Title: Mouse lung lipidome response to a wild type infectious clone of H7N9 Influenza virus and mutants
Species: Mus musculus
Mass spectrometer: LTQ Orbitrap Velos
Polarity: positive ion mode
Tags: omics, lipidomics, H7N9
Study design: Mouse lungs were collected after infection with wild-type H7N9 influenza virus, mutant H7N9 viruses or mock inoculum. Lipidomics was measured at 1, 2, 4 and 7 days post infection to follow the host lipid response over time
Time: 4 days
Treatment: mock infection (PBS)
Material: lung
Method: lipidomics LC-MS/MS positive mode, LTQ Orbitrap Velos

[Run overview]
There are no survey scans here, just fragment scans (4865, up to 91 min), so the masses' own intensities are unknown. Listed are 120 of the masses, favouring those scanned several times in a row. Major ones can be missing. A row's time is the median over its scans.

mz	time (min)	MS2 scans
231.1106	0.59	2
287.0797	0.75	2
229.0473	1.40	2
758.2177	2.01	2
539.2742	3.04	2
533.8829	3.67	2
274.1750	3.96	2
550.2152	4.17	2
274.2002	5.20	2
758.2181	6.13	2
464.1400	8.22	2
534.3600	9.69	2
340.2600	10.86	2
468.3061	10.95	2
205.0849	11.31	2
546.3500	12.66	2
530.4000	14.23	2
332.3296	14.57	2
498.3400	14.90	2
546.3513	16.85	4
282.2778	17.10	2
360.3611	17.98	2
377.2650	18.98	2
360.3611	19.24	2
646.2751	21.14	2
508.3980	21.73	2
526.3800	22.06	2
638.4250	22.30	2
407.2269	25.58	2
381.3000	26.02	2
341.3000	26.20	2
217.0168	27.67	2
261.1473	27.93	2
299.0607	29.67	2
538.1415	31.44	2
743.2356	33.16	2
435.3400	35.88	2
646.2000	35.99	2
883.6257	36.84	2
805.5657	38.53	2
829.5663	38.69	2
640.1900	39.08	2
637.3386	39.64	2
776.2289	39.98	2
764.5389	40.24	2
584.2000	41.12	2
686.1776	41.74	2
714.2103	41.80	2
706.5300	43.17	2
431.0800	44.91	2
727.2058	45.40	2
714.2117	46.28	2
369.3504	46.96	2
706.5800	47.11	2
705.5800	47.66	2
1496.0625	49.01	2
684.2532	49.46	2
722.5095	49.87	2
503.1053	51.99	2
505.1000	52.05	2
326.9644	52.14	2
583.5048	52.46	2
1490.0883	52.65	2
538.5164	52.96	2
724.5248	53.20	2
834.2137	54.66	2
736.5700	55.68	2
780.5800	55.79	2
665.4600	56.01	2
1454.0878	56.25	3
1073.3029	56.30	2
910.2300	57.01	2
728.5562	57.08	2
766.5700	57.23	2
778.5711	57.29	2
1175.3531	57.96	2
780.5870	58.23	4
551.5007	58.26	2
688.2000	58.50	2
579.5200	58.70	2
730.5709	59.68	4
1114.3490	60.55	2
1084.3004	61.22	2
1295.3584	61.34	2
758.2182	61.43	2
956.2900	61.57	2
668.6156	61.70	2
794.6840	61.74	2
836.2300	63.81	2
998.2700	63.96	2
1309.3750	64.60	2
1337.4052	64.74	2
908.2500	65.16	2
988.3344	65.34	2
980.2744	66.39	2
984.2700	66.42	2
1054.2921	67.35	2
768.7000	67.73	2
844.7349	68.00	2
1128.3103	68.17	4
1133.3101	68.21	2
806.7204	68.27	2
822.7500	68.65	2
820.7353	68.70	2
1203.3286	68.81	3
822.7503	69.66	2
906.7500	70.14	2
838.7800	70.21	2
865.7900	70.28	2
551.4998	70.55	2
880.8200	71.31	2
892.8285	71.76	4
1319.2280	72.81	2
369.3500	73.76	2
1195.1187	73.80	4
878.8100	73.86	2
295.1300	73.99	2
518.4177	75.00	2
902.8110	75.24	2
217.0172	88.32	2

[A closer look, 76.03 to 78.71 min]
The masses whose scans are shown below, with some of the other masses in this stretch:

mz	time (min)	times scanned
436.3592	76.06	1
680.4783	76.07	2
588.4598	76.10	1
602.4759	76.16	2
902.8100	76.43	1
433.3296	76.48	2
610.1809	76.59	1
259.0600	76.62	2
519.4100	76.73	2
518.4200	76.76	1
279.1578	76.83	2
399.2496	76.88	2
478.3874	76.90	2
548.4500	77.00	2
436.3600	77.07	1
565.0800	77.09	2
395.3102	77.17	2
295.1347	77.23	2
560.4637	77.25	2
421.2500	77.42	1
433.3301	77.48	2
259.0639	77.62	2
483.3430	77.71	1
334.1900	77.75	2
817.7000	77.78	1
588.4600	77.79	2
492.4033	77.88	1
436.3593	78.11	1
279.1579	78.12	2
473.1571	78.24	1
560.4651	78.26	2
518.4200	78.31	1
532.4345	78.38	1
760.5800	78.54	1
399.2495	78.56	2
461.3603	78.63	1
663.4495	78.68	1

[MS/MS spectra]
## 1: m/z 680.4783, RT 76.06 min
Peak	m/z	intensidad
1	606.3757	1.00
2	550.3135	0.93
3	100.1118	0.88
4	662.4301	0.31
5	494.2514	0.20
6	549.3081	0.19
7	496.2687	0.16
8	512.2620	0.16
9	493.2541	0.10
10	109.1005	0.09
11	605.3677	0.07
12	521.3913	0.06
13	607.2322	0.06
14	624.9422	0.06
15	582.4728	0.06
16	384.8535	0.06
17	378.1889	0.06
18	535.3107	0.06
By mass alone: 109.1005 C8H13+, 100.1118 C6H14N+.

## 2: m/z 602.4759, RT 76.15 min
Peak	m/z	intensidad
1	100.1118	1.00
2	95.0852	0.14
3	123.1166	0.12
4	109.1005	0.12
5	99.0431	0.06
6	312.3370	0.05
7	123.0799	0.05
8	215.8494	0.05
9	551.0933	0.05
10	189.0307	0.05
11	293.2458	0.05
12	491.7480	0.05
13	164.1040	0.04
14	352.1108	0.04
Candidate ion formulas, none certain: C37H64NO5+, score 0.69. If C37H64NO5+: assigned product ions: 293.2458 C19H33O2+, 123.1166 C9H15+, 123.0799 C8H11O+, 109.1005 C8H13+, 99.0431 C5H7O2+, 95.0852 C7H11+.

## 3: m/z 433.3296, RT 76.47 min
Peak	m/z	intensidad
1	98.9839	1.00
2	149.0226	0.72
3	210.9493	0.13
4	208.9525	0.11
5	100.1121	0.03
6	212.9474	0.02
Ion formula probably C27H45O4+. Some main peaks are unassigned, so the spectrum may be mixed.

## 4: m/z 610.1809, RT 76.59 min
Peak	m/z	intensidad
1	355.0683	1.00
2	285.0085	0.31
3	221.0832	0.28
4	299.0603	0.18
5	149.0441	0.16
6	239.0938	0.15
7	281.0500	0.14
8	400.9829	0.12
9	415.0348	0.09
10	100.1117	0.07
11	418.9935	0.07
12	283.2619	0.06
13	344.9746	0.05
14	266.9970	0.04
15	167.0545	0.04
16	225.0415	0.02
By mass alone: 149.0441 C5H9O5+, 100.1117 C6H14N+.

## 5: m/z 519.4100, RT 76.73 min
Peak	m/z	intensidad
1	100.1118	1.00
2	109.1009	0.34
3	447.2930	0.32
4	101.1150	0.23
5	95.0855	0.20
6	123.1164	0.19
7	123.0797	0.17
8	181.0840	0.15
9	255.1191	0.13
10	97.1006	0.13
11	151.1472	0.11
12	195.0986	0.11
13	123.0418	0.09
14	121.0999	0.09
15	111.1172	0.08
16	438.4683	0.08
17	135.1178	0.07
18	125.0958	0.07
By mass alone: 151.1472 C11H19+, 125.0958 C8H13O+, 123.1164 C9H15+, 109.1009 C8H13+, 100.1118 C6H14N+, 97.1006 C7H13+, 95.0855 C7H11+.

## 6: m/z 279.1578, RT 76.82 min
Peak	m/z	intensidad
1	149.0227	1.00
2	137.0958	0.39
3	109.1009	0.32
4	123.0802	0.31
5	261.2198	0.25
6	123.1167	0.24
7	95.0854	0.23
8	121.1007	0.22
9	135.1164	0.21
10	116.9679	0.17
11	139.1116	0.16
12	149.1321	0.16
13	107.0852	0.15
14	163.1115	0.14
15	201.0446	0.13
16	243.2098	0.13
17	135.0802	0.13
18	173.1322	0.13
Ion C16H23O4+, likely [M+H]+ of C16H22O4; structure open. Confidence 0.85. Likely class: Benzene and substituted derivatives.
Structure candidates for C16H22O4 [M+H]+, most likely first: Dibutyl phthalate, CCCCOC(=O)c1ccccc1C(=O)OCCCC 0.26; MEHP, CCCCC(CC)COC(=O)c1ccccc1C(=O)O 0.09; Diisobutyl phthalate, CC(C)COC(=O)c1ccccc1C(=O)OCC(C)C 0.08; Octyl hydrogen phthalate, CCCCCCCCOC(=O)c1ccccc1C(=O)O 0.04; something else 0.53
Peak formulas, by exact mass: 173.1322 = C13H17+ loss of C3H6O4; 163.1115 = C11H15O+ loss of C5H8O3; 149.1321 = C11H17+ loss of C5H6O4; 149.0227 = C8H5O3+ loss of C8H18O; 139.1116 = C9H15O+ loss of C7H8O3; 137.0958 = C9H13O+ loss of C7H10O3; 135.1164 = C10H15+ loss of C6H8O4; 135.0802 = C9H11O+ loss of C7H12O3; 123.1167 = C9H15+ loss of C7H8O4; 123.0802 = C8H11O+ loss of C8H12O3; 121.1007 = C9H13+ loss of C7H10O4; 109.1009 = C8H13+ loss of C8H10O4; 107.0852 = C8H11+ loss of C8H12O4; 95.0854 = C7H11+ loss of C9H12O4

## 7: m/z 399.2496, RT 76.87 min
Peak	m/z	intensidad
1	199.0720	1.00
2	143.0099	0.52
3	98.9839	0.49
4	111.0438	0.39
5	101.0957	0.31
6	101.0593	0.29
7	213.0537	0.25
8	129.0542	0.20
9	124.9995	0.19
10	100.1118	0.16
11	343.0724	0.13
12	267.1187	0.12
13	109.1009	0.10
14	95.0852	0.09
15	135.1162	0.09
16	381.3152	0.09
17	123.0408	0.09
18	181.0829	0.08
Likely Tri(butoxyethyl)phosphate, CCCCOCCOP(=O)(OCCOCCCC)OCCOCCCC or a close isomer (C18H39O7P, [M+H]+). Confidence 0.83. Likely class: Organic phosphoric acids and derivatives.
Structure candidates for C18H39O7P [M+H]+, most likely first: Tri(butoxyethyl)phosphate, CCCCOCCOP(=O)(OCCOCCCC)OCCOCCCC 0.40; something else 0.60
Peak formulas, by exact mass: 199.0720 = C6H16O5P+; 143.0099 = C2H8O5P+; 135.1162 = C10H15+; 129.0542 = C6H9O3+; 124.9995 = C2H6O4P+; 111.0438 = C6H7O2+; 109.1009 = C8H13+; 101.0957 = C6H13O+; 101.0593 = C5H9O2+; 98.9839 = H4O4P+; 95.0852 = C7H11+

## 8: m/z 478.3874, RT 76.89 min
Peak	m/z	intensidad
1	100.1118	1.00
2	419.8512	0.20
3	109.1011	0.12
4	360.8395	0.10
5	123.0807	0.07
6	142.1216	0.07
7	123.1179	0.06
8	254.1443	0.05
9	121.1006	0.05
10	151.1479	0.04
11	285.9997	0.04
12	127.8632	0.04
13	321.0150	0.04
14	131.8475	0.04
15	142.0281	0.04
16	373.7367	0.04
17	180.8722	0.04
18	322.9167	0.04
Ion formula probably C29H52NO4+. Another ion of the same compound would help confirm this. Confidence 0.59.
Peak formulas, by exact mass: 151.1479 = C11H19+; 123.0807 = C8H11O+; 121.1006 = C9H13+; 109.1011 = C8H13+

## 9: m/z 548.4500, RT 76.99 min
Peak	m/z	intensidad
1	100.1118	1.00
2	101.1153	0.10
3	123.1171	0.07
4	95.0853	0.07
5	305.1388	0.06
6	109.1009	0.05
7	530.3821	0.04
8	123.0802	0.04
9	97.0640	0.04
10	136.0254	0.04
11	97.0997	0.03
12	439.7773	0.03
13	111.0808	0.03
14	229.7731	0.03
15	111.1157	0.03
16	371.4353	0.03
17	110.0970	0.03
Candidate ion formulas, none certain: C30H62NO7+, score 0.66. If C30H62NO7+: assigned product ions: 123.1171 C9H15+, 109.1009 C8H13+, 95.0853 C7H11+.

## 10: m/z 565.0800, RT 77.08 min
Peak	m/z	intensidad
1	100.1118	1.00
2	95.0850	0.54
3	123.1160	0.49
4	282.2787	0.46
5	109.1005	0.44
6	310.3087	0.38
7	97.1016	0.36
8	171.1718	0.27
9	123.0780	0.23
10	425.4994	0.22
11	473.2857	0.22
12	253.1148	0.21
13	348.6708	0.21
Ion formula probably C16H27N2O16P2+. A better scan would help confirm this. Confidence 0.88.
Structure candidates for C16H26N2O16P2 [M+H]+, most likely first: dTDP-D-glucose, Cc1cn(C2CC(O)C(COP(=O)(O)OP(=O)(O)OC3OC(CO)C(O)C(O)C3O)O2)c(=O)[nH]c1=O 0.18; something else 0.82
Peak formulas, by exact mass: 123.1160 = C9H15+; 109.1005 = C8H13+; 100.1118 = C6H14N+; 97.1016 = C7H13+; 95.0850 = C7H11+

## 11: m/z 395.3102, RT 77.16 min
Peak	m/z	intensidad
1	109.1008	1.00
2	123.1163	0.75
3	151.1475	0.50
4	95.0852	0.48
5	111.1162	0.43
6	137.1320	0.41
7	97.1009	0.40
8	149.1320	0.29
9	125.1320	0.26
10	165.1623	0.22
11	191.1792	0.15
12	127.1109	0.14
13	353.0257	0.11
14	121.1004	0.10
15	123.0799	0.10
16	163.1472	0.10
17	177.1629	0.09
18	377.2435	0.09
By mass alone: 163.1472 C12H19+, 151.1475 C11H19+, 149.1320 C11H17+, 137.1320 C10H17+, 125.1320 C9H17+, 123.1163 C9H15+, 123.0799 C8H11O+, 121.1004 C9H13+, 111.1162 C8H15+, 109.1008 C8H13+, 97.1009 C7H13+, 95.0852 C7H11+.

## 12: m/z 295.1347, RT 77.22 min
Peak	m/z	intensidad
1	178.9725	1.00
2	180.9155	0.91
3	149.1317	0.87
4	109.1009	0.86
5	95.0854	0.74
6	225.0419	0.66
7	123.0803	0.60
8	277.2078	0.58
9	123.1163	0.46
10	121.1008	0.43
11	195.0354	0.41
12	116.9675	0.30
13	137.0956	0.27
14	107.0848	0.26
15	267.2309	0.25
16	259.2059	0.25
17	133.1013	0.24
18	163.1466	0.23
By mass alone: 149.1317 C11H17+, 137.0956 C9H13O+, 133.1013 C10H13+, 123.1163 C9H15+, 123.0803 C8H11O+, 121.1008 C9H13+, 109.1009 C8H13+, 107.0848 C8H11+, 95.0854 C7H11+.

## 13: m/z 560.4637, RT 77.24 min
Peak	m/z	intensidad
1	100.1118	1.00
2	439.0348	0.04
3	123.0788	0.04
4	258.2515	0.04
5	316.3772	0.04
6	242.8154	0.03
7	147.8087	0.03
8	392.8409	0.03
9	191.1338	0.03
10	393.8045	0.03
Ion formula probably C35H62NO4+. Confidence 0.72.
Peak formulas, by exact mass: 100.1118 = C6H14N+

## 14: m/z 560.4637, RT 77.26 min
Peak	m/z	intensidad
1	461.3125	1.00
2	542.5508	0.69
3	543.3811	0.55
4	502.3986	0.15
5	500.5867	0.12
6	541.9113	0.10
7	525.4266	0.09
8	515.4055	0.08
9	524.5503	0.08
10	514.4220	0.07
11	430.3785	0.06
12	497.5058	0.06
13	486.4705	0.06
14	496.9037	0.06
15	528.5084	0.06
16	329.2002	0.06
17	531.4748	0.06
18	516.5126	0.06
Ion formula probably C35H62NO4+. A better scan would help confirm this. Some main peaks are unassigned, so the spectrum may be mixed.

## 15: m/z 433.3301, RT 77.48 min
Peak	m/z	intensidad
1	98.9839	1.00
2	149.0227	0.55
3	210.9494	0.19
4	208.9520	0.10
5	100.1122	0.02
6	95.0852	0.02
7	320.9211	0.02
Ion formula probably C27H45O4+. Some main peaks are unassigned, so the spectrum may be mixed.

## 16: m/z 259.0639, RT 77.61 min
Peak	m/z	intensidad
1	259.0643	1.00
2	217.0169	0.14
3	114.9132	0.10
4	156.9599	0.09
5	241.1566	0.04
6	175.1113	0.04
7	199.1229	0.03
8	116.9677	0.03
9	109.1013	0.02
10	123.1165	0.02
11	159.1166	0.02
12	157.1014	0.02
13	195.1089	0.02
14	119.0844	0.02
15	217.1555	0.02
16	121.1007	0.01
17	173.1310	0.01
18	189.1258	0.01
Precursor loses C3H6 to 217.0169. By mass alone: 123.1165 C9H15+, 121.1007 C9H13+, 109.1013 C8H13+.

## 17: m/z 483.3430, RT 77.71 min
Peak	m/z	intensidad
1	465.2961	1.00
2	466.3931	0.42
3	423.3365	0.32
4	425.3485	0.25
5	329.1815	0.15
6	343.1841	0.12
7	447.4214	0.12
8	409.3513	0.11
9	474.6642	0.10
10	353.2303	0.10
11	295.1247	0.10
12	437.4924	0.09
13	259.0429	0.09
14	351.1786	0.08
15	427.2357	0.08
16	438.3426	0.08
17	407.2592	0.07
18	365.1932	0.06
Ion formula probably C29H48NaO4+. Another ion of the same compound would help confirm this.

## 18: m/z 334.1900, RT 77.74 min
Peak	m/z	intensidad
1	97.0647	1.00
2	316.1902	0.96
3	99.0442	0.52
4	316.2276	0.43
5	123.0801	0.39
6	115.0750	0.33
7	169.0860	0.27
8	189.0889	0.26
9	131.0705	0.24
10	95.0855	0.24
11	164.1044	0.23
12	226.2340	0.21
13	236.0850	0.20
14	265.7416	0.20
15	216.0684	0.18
By mass alone: 169.0860 C9H13O3+, 131.0705 C6H11O3+, 123.0801 C8H11O+, 115.0750 C6H11O2+, 99.0442 C5H7O2+, 97.0647 C6H9O+, 95.0855 C7H11+.

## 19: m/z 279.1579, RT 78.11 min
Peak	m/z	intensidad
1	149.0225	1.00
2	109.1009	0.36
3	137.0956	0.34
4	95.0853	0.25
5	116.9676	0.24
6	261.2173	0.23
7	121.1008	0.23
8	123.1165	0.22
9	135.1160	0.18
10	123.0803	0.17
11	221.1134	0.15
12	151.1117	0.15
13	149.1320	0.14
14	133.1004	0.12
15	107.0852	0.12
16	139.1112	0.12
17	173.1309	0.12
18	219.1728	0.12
Ion C16H23O4+, likely [M+H]+ of C16H22O4; structure open. Confidence 0.99. Likely class: Benzene and substituted derivatives.
Structure candidates for C16H22O4 [M+H]+, most likely first: Dibutyl phthalate, CCCCOC(=O)c1ccccc1C(=O)OCCCC 0.20; Diisobutyl phthalate, CC(C)COC(=O)c1ccccc1C(=O)OCC(C)C 0.06; Octyl hydrogen phthalate, CCCCCCCCOC(=O)c1ccccc1C(=O)O 0.03; 2-[(3S)-2,2,3-trimethylpentan-3-yl]oxycarbonylbenzoic acid, CCC(C)(OC(=O)c1ccccc1C(=O)O)C(C)(C)C 0.03; something else 0.68
Peak formulas, by exact mass: 151.1117 = C10H15O+ loss of C6H8O3; 149.1320 = C11H17+ loss of C5H6O4; 149.0225 = C8H5O3+ loss of C8H18O; 139.1112 = C9H15O+ loss of C7H8O3; 137.0956 = C9H13O+ loss of C7H10O3; 135.1160 = C10H15+ loss of C6H8O4; 133.1004 = C10H13+ loss of C6H10O4; 123.1165 = C9H15+ loss of C7H8O4; 123.0803 = C8H11O+ loss of C8H12O3; 121.1008 = C9H13+ loss of C7H10O4; 109.1009 = C8H13+ loss of C8H10O4; 107.0852 = C8H11+ loss of C8H12O4; 95.0853 = C7H11+ loss of C9H12O4

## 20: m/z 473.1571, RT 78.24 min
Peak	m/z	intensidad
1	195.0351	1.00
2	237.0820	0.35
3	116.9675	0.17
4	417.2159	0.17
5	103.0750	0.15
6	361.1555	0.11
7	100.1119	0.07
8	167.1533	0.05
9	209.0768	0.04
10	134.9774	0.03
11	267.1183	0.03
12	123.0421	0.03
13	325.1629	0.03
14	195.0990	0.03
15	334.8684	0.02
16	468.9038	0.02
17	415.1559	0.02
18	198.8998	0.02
By mass alone: 167.1533 C10H19N2+, 103.0750 C5H11O2+, 100.1119 C6H14N+.

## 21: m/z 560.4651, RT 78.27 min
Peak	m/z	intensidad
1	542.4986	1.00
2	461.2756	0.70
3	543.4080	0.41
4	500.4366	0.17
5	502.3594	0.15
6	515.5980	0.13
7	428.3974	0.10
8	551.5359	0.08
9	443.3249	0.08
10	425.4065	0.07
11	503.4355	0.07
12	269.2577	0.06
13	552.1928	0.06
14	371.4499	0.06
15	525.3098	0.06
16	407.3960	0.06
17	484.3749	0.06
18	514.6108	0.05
Ion formula probably C35H62NO4+. A better scan would help confirm this. Some main peaks are unassigned, so the spectrum may be mixed.

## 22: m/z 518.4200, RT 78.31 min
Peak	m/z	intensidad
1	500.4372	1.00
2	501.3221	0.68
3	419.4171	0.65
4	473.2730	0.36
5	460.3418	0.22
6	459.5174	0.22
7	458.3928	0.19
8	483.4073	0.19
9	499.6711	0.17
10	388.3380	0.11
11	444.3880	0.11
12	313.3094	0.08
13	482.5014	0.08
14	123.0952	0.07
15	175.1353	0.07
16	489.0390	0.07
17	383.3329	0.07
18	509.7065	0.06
Ion formula probably C32H56NO4+. A better scan would help confirm this. Some main peaks are unassigned, so the spectrum may be mixed.

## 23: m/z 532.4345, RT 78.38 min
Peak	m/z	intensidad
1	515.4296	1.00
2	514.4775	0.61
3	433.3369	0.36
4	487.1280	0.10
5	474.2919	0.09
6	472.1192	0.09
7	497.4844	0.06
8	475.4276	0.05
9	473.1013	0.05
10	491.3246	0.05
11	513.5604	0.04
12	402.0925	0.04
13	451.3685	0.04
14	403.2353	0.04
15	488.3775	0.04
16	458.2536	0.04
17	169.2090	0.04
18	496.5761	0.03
Ion formula probably C33H58NO4+. A better scan would help confirm this. Confidence 0.68.
Peak formulas, by exact mass: 515.4296 = C33H57NO3+•

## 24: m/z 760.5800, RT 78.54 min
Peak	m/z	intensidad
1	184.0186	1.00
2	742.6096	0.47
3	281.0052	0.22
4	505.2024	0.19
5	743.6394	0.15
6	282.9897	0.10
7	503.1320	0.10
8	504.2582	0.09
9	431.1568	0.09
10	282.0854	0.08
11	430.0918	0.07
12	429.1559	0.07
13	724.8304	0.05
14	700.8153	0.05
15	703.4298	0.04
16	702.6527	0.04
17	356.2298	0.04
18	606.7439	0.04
Ion formula probably C42H83NO8P+. A better scan would help confirm this. Some main peaks are unassigned, so the spectrum may be mixed.

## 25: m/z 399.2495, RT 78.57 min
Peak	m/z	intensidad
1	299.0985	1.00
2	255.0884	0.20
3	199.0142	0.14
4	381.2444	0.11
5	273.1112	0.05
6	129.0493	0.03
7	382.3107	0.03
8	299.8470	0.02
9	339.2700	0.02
Composition C18H40O7P+; not identified further. A better scan would help confirm this. Some main peaks are unassigned, so the spectrum may be mixed.

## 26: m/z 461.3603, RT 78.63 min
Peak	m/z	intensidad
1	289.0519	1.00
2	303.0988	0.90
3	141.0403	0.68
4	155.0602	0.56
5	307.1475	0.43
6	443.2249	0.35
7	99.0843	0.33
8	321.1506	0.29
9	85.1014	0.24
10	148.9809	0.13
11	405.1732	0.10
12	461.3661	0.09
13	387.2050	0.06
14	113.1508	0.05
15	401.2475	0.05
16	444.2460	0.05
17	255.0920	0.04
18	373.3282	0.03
Composition C29H49O4+; not identified further. A better scan would help confirm this. Some main peaks are unassigned, so the spectrum may be mixed.

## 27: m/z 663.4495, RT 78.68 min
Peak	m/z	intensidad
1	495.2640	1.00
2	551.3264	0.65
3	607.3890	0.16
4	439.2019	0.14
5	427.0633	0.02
Likely Tris(2,4-di-tert-butylphenyl)phosphate, CC(C)(C)c1ccc(OP(=O)(Oc2ccc(C(C)(C)C)cc2C(C)(C)C)Oc2ccc(C(C)(C)C)cc2C(C)(C)C)c(C(C)(C)C)c1 (C42H63O4P, [M+H]+). Confidence 0.80. Likely class: Organic phosphoric acids and derivatives.
Structure candidates for C42H63O4P [M+H]+, most likely first: Tris(2,4-di-tert-butylphenyl)phosphate, CC(C)(C)c1ccc(OP(=O)(Oc2ccc(C(C)(C)C)cc2C(C)(C)C)Oc2ccc(C(C)(C)C)cc2C(C)(C)C)c(C(C)(C)C)c1 0.80; tris(3,5-ditert-butylphenyl) phosphate, CC(C)(C)c1cc(OP(=O)(Oc2cc(C(C)(C)C)cc(C(C)(C)C)c2)Oc2cc(C(C)(C)C)cc(C(C)(C)C)c2)cc(C(C)(C)C)c1 0.04; something else 0.16
Peak formulas, by exact mass: 607.3890 = C38H56O4P+ loss of C4H8; 551.3264 = C34H48O4P+ loss of C8H16; 495.2640 = C30H40O4P+ loss of C12H24; 439.2019 = C26H32O4P+

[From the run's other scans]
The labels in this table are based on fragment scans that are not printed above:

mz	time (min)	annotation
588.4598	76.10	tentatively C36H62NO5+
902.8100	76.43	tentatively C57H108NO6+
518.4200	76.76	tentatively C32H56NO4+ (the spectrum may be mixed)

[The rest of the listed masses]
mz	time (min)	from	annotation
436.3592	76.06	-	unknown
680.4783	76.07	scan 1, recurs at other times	unknown (perhaps background, or a peak's tail)
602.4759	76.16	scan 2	unknown
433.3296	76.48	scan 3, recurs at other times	tentatively C27H45O4+ (the spectrum may be mixed) (perhaps background, or a peak's tail)
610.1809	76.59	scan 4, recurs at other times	unknown (perhaps background, or a peak's tail)
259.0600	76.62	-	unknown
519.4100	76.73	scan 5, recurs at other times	unknown (perhaps background, or a peak's tail)
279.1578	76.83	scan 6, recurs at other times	probably C16H22O4 [M+H]+ (perhaps background, or a peak's tail)
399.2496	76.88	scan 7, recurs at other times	likely Tri(butoxyethyl)phosphate or an isomer, C18H39O7P [M+H]+, usually a lab contaminant (perhaps background, or a peak's tail)
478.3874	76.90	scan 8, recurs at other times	tentatively C29H52NO4+ (perhaps background, or a peak's tail)
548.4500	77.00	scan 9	unknown
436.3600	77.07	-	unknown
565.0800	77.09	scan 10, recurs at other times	tentatively C16H27N2O16P2+ (perhaps background, or a peak's tail)
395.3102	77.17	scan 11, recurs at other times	unknown (perhaps background, or a peak's tail)
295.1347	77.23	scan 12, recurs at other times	unknown (perhaps background, or a peak's tail)
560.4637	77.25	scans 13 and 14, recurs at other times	tentatively C35H62NO4+ (perhaps background, or a peak's tail)
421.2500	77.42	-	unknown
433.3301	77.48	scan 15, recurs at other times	tentatively C27H45O4+ (the spectrum may be mixed) (perhaps background, or a peak's tail)
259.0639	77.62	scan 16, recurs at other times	unknown (perhaps background, or a peak's tail)
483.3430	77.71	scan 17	tentatively C29H48NaO4+
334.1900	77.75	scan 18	unknown
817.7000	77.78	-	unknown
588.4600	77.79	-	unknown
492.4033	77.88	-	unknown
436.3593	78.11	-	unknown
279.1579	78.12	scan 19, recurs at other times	probably C16H22O4 [M+H]+ (perhaps background, or a peak's tail)
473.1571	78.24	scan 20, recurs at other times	unknown (perhaps background, or a peak's tail)
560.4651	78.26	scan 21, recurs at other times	tentatively C35H62NO4+ (the spectrum may be mixed) (perhaps background, or a peak's tail)
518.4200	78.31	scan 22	tentatively C32H56NO4+ (the spectrum may be mixed)
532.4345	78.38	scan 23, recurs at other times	tentatively C33H58NO4+ (perhaps background, or a peak's tail)
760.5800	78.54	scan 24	tentatively C42H83NO8P+ (the spectrum may be mixed)
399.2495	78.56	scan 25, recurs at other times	probably C18H40O7P+ (the spectrum may be mixed) (perhaps background, or a peak's tail)
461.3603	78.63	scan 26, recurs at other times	probably C29H49O4+ (the spectrum may be mixed) (perhaps background, or a peak's tail)
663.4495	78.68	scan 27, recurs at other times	likely Tris(2,4-di-tert-butylphenyl)phosphate, C42H63O4P [M+H]+, usually a lab contaminant (perhaps background, or a peak's tail)